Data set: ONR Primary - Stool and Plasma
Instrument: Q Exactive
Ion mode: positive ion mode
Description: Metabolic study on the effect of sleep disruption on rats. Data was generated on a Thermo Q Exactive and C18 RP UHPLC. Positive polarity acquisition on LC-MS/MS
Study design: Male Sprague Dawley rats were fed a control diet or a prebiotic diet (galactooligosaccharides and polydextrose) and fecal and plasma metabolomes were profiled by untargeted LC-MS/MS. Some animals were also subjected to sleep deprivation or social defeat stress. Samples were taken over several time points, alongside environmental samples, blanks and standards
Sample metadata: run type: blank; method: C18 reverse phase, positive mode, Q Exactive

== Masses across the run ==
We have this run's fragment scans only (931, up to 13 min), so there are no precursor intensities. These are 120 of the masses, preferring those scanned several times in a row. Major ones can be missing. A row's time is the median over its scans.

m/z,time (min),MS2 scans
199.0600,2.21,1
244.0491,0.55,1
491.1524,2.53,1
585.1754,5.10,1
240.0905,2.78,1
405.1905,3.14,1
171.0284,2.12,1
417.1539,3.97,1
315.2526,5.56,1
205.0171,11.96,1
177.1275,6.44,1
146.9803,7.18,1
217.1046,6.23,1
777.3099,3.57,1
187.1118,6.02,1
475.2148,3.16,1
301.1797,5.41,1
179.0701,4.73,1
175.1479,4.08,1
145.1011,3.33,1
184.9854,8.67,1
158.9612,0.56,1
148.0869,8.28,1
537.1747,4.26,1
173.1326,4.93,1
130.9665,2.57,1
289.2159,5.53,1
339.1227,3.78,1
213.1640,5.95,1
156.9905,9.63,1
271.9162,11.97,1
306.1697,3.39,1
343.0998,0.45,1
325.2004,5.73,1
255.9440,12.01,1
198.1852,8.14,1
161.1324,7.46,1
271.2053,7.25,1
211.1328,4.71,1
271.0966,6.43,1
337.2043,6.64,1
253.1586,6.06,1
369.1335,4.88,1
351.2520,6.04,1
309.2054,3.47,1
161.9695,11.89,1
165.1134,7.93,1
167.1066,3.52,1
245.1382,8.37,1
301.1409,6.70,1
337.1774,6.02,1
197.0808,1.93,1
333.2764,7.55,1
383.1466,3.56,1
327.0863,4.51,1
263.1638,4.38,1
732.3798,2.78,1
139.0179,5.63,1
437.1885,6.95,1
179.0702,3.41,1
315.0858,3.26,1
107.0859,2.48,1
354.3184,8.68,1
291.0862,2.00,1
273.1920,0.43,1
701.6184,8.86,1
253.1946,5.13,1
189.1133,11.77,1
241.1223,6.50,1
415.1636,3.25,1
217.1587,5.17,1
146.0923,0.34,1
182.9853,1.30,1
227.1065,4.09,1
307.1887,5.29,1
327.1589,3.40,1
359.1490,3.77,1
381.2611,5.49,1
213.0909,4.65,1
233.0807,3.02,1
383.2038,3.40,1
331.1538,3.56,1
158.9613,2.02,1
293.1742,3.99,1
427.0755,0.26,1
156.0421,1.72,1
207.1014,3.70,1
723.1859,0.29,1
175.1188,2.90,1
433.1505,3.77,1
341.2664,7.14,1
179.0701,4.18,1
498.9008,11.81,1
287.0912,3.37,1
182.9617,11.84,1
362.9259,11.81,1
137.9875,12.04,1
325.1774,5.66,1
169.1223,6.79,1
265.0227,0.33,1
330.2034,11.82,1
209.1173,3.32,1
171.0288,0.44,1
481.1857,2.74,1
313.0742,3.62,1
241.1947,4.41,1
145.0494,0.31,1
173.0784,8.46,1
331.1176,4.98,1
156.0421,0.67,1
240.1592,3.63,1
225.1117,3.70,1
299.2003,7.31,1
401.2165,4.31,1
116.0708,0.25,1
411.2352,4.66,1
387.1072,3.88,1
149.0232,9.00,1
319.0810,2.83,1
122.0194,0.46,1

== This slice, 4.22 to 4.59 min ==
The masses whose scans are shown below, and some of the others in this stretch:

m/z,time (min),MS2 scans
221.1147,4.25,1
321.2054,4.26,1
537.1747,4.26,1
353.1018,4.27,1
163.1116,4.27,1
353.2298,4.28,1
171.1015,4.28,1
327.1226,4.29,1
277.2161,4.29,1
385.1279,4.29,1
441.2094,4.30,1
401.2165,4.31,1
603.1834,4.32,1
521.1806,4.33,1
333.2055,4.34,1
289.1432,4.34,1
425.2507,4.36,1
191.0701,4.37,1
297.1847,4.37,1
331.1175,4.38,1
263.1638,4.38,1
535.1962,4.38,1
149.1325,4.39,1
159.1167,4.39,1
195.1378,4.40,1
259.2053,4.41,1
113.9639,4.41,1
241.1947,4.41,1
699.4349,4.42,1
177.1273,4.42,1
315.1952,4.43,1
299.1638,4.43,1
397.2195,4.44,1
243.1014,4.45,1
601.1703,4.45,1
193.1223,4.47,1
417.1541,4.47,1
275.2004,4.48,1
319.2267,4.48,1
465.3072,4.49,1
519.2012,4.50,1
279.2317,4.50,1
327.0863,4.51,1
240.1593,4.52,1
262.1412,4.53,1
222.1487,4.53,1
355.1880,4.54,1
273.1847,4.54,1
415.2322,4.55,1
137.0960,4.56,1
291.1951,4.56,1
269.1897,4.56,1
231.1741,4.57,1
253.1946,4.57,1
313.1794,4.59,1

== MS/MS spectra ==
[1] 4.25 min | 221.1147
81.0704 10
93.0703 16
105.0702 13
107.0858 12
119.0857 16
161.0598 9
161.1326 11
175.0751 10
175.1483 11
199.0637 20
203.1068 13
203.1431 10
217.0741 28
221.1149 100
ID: Best ion formula, uncertain: C11H18NaO3+. This scan alone may not settle the call.

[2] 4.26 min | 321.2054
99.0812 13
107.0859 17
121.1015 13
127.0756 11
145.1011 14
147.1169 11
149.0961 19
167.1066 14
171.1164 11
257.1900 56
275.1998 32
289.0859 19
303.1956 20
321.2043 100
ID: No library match. No confident formula. Precursor loses H2O to 303.1956, CH2O2 to 275.1998, CH2O2 + H2O to 257.1900. By mass alone: 149.0961 C10H13O+, 147.1169 C11H15+, 145.1011 C11H13+, 127.0756 C7H11O2+, 121.1015 C9H13+, 107.0859 C8H11+.

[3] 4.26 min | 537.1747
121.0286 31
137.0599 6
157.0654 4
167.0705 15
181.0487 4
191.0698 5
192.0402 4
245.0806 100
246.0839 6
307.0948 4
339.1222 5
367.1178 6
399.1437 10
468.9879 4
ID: Ion C29H29O10+, likely [M+H]+ of C29H28O10; structure open. Estimated probability 0.72.
Fragment ions: m/z 121.0286 C7H5O2+; m/z 137.0599 C8H9O2+; m/z 157.0654 C11H9O+; m/z 167.0705 C9H11O3+; m/z 191.0698 C11H11O3+; m/z 245.0806 C14H13O4+; m/z 367.1178 C21H19O6+; m/z 399.1437 C22H23O7+

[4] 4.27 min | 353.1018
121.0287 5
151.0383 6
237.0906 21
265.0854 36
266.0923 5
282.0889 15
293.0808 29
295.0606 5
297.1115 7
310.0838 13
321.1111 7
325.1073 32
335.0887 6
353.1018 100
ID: Ion C20H17O6+, likely [M+H]+ of C20H16O6; structure open. Estimated probability 0.73.
Fragment ions: m/z 121.0287 C7H5O2+; m/z 151.0383 C8H7O3+; m/z 237.0906 C16H13O2+; m/z 265.0854 C17H13O3+ (loss of C3H4O3); m/z 282.0889 C17H14O4+•; m/z 293.0808 C18H13O4+ (loss of C2H4O2); m/z 295.0606 C17H11O5+ (loss of C3H6O); m/z 310.0838 C18H14O5+•; m/z 325.1073 C19H17O5+ (loss of CO); m/z 353.1018 precursor

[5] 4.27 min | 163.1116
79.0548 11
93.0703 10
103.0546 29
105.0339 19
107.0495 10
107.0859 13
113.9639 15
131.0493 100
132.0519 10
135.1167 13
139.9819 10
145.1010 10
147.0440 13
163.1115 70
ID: Ion formula C11H15O+; adduct and structure open. This scan alone may not settle the call.

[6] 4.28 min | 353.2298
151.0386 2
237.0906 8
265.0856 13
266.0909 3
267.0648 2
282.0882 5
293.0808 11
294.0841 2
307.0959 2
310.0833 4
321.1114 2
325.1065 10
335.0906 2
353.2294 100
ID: Best ion formula, uncertain: C18H34NaO5+. Another ion of the same compound would help confirm this.

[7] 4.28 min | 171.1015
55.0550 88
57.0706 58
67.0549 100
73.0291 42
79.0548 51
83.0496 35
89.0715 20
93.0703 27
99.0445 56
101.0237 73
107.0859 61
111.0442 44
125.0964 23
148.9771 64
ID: Ion C9H15O3+, likely [M+H]+ of C9H14O3; structure open. Estimated probability 0.80.
Fragment ions: m/z 55.0550 C4H7+; m/z 57.0706 C4H9+; m/z 67.0549 C5H7+; m/z 73.0291 C3H5O2+ (loss of C6H10O); m/z 79.0548 C6H7+ (loss of C3H8O3); m/z 83.0496 C5H7O+ (loss of C4H8O2); m/z 93.0703 C7H9+ (loss of C2H6O3); m/z 99.0445 C5H7O2+ (loss of C4H8O); m/z 101.0237 C4H5O3+ (loss of C5H10); m/z 107.0859 C8H11+ (loss of CH2O2 + H2O); m/z 111.0442 C6H7O2+ (loss of C3H8O); m/z 125.0964 C8H13O+ (loss of CH2O2)

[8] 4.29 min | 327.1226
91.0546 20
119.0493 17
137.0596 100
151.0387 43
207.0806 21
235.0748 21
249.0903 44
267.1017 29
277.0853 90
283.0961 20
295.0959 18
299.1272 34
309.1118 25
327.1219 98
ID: Ion formula C19H19O5+; adduct and structure open. Estimated probability 1.00.
Fragment ions: m/z 91.0546 C7H7+; m/z 119.0493 C8H7O+; m/z 137.0596 C8H9O2+; m/z 151.0387 C8H7O3+; m/z 207.0806 C15H11O+; m/z 235.0748 C16H11O2+ (loss of C3H8O3); m/z 267.1017 C17H15O3+ (loss of C2H4O2); m/z 283.0961 C17H15O4+ (loss of C2H4O); m/z 309.1118 C19H17O4+ (loss of H2O); m/z 327.1219 precursor

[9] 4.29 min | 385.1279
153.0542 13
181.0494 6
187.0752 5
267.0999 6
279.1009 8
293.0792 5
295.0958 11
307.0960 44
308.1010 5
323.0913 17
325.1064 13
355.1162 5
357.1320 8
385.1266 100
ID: Ion formula C21H21O7+; adduct and structure open. Estimated probability 1.00.
Fragment ions: m/z 153.0542 C8H9O3+; m/z 181.0494 C9H9O4+; m/z 187.0752 C12H11O2+; m/z 307.0960 C19H15O4+ (loss of C2H6O3); m/z 323.0913 C19H15O5+ (loss of C2H6O2); m/z 385.1266 precursor

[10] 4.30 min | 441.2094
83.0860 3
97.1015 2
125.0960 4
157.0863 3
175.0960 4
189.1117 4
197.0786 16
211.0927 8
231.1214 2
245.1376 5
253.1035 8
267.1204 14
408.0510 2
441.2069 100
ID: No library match. No confident formula. By mass alone: 157.0863 C8H13O3+, 125.0960 C8H13O+, 97.1015 C7H13+, 83.0860 C6H11+.

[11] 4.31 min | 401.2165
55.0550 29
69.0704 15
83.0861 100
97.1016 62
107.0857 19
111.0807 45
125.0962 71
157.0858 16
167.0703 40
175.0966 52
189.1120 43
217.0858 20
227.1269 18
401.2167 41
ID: Best ion formula, uncertain: C20H33O8+. Estimated probability 0.70.
Fragment ions: m/z 55.0550 C4H7+; m/z 69.0704 C5H9+; m/z 83.0861 C6H11+; m/z 97.1016 C7H13+; m/z 107.0857 C8H11+; m/z 111.0807 C7H11O+; m/z 125.0962 C8H13O+; m/z 157.0858 C8H13O3+; m/z 167.0703 C9H11O3+; m/z 175.0966 C8H15O4+; m/z 189.1120 C9H17O4+; m/z 217.0858 C13H13O3+; m/z 401.2167 precursor

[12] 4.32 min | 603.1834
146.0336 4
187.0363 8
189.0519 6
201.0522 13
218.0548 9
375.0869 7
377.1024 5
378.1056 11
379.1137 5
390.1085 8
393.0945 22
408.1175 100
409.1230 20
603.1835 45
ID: Ion C31H32NaO11+, likely [M+Na]+ of C31H32O11; structure open. Estimated probability 0.99. Likely class: 2-arylbenzofuran flavonoids.
Fragment ions: m/z 187.0363 C9H8NaO3+; m/z 189.0519 C9H10NaO3+; m/z 201.0522 C10H10NaO3+; m/z 375.0869 C22H15O6+; m/z 377.1024 C22H17O6+; m/z 393.0945 C20H18NaO7+; m/z 408.1175 C21H21NaO7+•; m/z 603.1835 precursor
Candidates for C31H32O11 [M+Na]+, with the chance of each: 0.16 COc1cc(C(=O)C(CO)Oc2c(OC)cc(C3Oc4c(OC)cc(C=CC=O)cc4C3CO)cc2OC)ccc1O (in silico); 0.84 none of these

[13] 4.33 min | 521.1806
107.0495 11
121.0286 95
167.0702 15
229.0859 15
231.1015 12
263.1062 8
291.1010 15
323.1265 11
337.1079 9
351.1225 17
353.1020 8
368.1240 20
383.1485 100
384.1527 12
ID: Ion C29H29O9+, likely [M+H]+ of C29H28O9; structure open. Estimated probability 0.71.
Fragment ions: m/z 107.0495 C7H7O+; m/z 121.0286 C7H5O2+; m/z 167.0702 C9H11O3+; m/z 229.0859 C14H13O3+; m/z 231.1015 C14H15O3+; m/z 263.1062 C18H15O2+; m/z 337.1079 C20H17O5+; m/z 351.1225 C21H19O5+; m/z 353.1020 C20H17O6+; m/z 383.1485 C22H23O6+

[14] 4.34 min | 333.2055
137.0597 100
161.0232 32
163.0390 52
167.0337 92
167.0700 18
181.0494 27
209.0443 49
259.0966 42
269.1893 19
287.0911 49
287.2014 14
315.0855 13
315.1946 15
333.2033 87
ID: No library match. Tentative formulas, best first: C20H29O4+, score 0.92. The first would be C20H28O4 as [M+H]+. Under C20H29O4+: assigned ions: 287.2014 C19H27O2+, 181.0494 C9H9O4+, 167.0700 C9H11O3+, 167.0337 C8H7O4+, 163.0390 C9H7O3+, 161.0232 C9H5O3+, 137.0597 C8H9O2+. Precursor loses H2O to 315.1946, CH2O2 to 287.2014, CH2O2 + H2O to 269.1893.

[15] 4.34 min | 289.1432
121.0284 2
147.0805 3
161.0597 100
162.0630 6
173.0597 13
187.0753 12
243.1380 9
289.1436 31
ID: Tentatively CC1(C(=O)O)CCCC2(C)c3ccc(O)cc3C(=O)CC12 (C17H20O4, [M+H]+). Estimated probability 0.66. Likely class: Prenol lipids.
Fragment ions: m/z 161.0597 C10H9O2+; m/z 173.0597 C11H9O2+; m/z 187.0753 C12H11O2+; m/z 243.1380 C16H19O2+ (loss of CH2O2); m/z 289.1436 precursor
Candidates for C17H20O4 [M+H]+, with the chance of each: 0.66 CC1(C(=O)O)CCCC2(C)c3ccc(O)cc3C(=O)CC12; 0.03 CC1(C(=O)O)CCCC2(C)c3cc(O)ccc3C(=O)CC12 (in silico); 0.31 none of these

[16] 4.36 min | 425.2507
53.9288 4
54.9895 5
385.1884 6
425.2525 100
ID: Best ion formula, uncertain: C21H38NaO7+. This scan alone may not settle the call.

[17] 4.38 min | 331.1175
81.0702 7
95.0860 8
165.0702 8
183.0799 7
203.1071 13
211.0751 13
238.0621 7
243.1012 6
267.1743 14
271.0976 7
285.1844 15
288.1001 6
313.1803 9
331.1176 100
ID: Ion formula C18H19O6+; adduct and structure open. This scan alone may not settle the call. Estimated probability 0.95.
Fragment ions: m/z 81.0702 C6H9+; m/z 95.0860 C7H11+; m/z 165.0702 C13H9+; m/z 183.0799 C13H11O+; m/z 203.1071 C13H15O2+; m/z 211.0751 C14H11O2+; m/z 238.0621 C15H10O3+•; m/z 243.1012 C15H15O3+ (loss of C3H4O3); m/z 271.0976 C16H15O4+ (loss of C2H4O2); m/z 288.1001 C16H16O5+•; m/z 331.1176 precursor

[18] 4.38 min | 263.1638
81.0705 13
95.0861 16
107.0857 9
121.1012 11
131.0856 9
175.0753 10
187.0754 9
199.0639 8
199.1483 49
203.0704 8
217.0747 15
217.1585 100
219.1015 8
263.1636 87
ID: Ion C16H23O3+, likely [M+H]+ of C16H22O3; structure open. Estimated probability 0.88.
Fragment ions: m/z 81.0705 C6H9+; m/z 95.0861 C7H11+; m/z 107.0857 C8H11+; m/z 121.1012 C9H13+; m/z 131.0856 C10H11+; m/z 175.0753 C11H11O2+ (loss of C5H12O); m/z 199.1483 C15H19+ (loss of CH2O2 + H2O); m/z 217.1585 C15H21O+ (loss of CH2O2); m/z 219.1015 C13H15O3+ (loss of C3H8); m/z 263.1636 precursor

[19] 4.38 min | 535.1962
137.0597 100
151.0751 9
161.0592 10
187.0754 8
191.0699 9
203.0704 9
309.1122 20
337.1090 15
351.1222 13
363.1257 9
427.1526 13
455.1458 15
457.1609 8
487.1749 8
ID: [M+H]+ of C30H30O9; a weak lead is COc1cc(C2Oc3c(OC)cc(C4Oc5c(OC)cc(C=CC=O)cc5C4CO)cc3C2CO)ccc1O or something close to it. Estimated probability 0.51.
Fragment ions: m/z 137.0597 C8H9O2+; m/z 151.0751 C9H11O2+; m/z 161.0592 C10H9O2+; m/z 187.0754 C12H11O2+; m/z 191.0699 C11H11O3+; m/z 203.0704 C12H11O3+; m/z 309.1122 C19H17O4+; m/z 351.1222 C21H19O5+; m/z 487.1749 C29H27O7+ (loss of CH4O2)
Candidates for C30H30O9 [M+H]+, with the chance of each: 0.24 COc1cc(C2Oc3c(OC)cc(C4Oc5c(OC)cc(C=CC=O)cc5C4CO)cc3C2CO)ccc1O; 0.76 none of these

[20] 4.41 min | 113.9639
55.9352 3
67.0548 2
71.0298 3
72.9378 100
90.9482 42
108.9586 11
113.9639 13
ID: Likely iron adduct ion: FeC2H4NO+. Estimated probability 0.97.

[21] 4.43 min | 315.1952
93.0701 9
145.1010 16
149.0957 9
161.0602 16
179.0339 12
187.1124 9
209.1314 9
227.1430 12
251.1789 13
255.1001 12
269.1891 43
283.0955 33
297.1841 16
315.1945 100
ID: Ion formula C20H27O3+; adduct and structure open.

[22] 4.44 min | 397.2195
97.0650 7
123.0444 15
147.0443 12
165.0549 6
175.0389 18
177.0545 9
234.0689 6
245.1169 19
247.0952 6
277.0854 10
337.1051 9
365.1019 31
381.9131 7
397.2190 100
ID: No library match. No confident formula. By mass alone: 123.0444 C7H7O2+, 97.0650 C6H9O+.

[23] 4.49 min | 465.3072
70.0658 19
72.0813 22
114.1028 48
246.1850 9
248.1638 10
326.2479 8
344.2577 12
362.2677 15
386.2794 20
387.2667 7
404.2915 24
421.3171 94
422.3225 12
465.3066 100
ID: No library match. Tentative formulas, best first: C24H41N4O5+, score 0.20. Precursor loses CO2 to 421.3171. By mass alone: 114.1028 C5H12N3+, 72.0813 C4H10N+.

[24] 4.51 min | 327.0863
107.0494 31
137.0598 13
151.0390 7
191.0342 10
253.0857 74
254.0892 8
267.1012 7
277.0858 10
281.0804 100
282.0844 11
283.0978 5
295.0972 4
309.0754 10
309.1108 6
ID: Ion C18H15O6+, likely [M+H]+ of C18H14O6; structure open. Estimated probability 0.77.
Fragment ions: m/z 107.0494 C7H7O+; m/z 137.0598 C8H9O2+; m/z 151.0390 C8H7O3+; m/z 191.0342 C10H7O4+; m/z 253.0857 C16H13O3+ (loss of C2H2O3); m/z 281.0804 C17H13O4+ (loss of CH2O2); m/z 283.0978 C17H15O4+ (loss of CO2); m/z 309.0754 C18H13O5+ (loss of H2O)

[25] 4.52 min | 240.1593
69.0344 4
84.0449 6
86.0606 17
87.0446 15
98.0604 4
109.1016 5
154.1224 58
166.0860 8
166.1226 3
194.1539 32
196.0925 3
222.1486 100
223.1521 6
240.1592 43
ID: Ion C13H22NO3+, likely [M+H]+ of C13H21NO3; structure open. Estimated probability 0.79.
Fragment ions: m/z 84.0449 C4H6NO+; m/z 86.0606 C4H8NO+; m/z 87.0446 C4H7O2+; m/z 109.1016 C8H13+; m/z 154.1224 C9H16NO+ (loss of C4H6O2); m/z 166.0860 C9H12NO2+ (loss of C4H10O); m/z 194.1539 C12H20NO+ (loss of CH2O2); m/z 222.1486 C13H20NO2+ (loss of H2O); m/z 240.1592 precursor

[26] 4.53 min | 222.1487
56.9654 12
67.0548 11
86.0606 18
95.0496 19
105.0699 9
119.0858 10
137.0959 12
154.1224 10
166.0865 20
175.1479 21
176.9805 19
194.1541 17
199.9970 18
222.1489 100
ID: Best ion formula, uncertain: C13H20NO2+. Estimated probability 0.89.
Fragment ions: m/z 67.0548 C5H7+; m/z 86.0606 C4H8NO+; m/z 95.0496 C6H7O+; m/z 105.0699 C8H9+; m/z 119.0858 C9H11+; m/z 137.0959 C9H13O+ (loss of C4H7NO); m/z 154.1224 C9H16NO+ (loss of C4H4O); m/z 166.0865 C9H12NO2+ (loss of C4H8); m/z 194.1541 C12H20NO+ (loss of CO); m/z 222.1489 precursor

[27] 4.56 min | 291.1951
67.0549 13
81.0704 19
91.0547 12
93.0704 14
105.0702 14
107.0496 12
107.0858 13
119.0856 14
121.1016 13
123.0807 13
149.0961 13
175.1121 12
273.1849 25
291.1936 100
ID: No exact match. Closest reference: 12,15-dihydroxy-7-methyl-8-oxabicyclo[11.3.0]hexadeca-2,10-dien-9-one, CC1CCCC=CC2CC(O)CC2C(O)C=CC(=O)O1 ([M+H-H2O]+ 263.1642), shifted by +28.0313 (+C2H4). That gives C18H27O3+. The scaffold is a hypothesis.
Fragment ions: m/z 67.0549 C5H7+; m/z 81.0704 C6H9+; m/z 91.0547 C7H7+; m/z 93.0704 C7H9+; m/z 105.0702 C8H9+; m/z 107.0496 C7H7O+; m/z 107.0858 C8H11+; m/z 119.0856 C9H11+; m/z 121.1016 C9H13+; m/z 123.0807 C8H11O+; m/z 149.0961 C10H13O+; m/z 175.1121 C12H15O+; m/z 273.1849 C18H25O2+ (loss of H2O); m/z 291.1936 precursor

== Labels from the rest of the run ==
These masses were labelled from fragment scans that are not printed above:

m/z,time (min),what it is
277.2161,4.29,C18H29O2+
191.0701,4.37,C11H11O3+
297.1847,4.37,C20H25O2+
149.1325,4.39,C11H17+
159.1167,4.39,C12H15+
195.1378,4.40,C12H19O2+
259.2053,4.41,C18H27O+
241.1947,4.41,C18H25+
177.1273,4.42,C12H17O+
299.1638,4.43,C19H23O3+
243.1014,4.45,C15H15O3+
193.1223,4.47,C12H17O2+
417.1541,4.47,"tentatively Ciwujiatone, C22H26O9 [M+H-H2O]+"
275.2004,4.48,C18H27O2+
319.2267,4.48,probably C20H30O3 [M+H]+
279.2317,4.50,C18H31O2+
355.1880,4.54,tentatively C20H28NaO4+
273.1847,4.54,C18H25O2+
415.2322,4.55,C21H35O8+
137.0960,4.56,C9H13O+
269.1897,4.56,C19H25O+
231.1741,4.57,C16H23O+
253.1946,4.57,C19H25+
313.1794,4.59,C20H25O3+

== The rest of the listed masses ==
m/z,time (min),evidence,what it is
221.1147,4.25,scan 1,tentatively C11H18NaO3+
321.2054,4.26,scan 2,unlabelled
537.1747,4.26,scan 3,probably C29H28O10 [M+H]+
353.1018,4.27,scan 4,probably C20H16O6 [M+H]+
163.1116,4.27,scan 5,probably C11H15O+
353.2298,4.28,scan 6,tentatively C18H34NaO5+
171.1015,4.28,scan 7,probably C9H14O3 [M+H]+
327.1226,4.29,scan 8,C19H19O5+
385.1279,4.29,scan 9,C21H21O7+
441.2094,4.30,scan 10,unlabelled
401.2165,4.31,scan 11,tentatively C20H33O8+
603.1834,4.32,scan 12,probably C31H32O11 [M+Na]+
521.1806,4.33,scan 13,probably C29H28O9 [M+H]+
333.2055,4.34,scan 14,unlabelled
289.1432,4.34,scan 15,"tentatively CC1(C(=O)O)CCCC2(C)c3ccc(O)cc3C(=O)CC12, C17H20O4 [M+H]+"
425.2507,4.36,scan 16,tentatively C21H38NaO7+
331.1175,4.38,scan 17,probably C18H19O6+
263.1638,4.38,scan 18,probably C16H22O3 [M+H]+
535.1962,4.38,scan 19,"tentatively COc1cc(C2Oc3c(OC)cc(C4Oc5c(OC)cc(C=CC=O)cc5C4CO)cc3C2CO)ccc1O or an isomer, C30H30O9 [M+H]+"
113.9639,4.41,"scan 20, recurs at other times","probably an iron adduct ion (perhaps background, or a peak's tail)"
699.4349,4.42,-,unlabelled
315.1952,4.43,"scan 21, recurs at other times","probably C20H27O3+ (perhaps background, or a peak's tail)"
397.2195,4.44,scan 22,unlabelled
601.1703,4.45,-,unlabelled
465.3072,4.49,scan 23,unlabelled
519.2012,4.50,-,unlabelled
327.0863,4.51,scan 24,probably C18H14O6 [M+H]+
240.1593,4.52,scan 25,probably C13H21NO3 [M+H]+
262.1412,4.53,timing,probably [M+Na]+ of the molecule that gives 240.1593 (C13H21NO3)
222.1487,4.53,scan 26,tentatively C13H20NO2+
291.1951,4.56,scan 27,C18H27O3+

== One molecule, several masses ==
- At 4.52 min, 2 masses probably come from one molecule, C13H21NO3: 240.1593 [M+H]+ and 262.1412 [M+Na]+.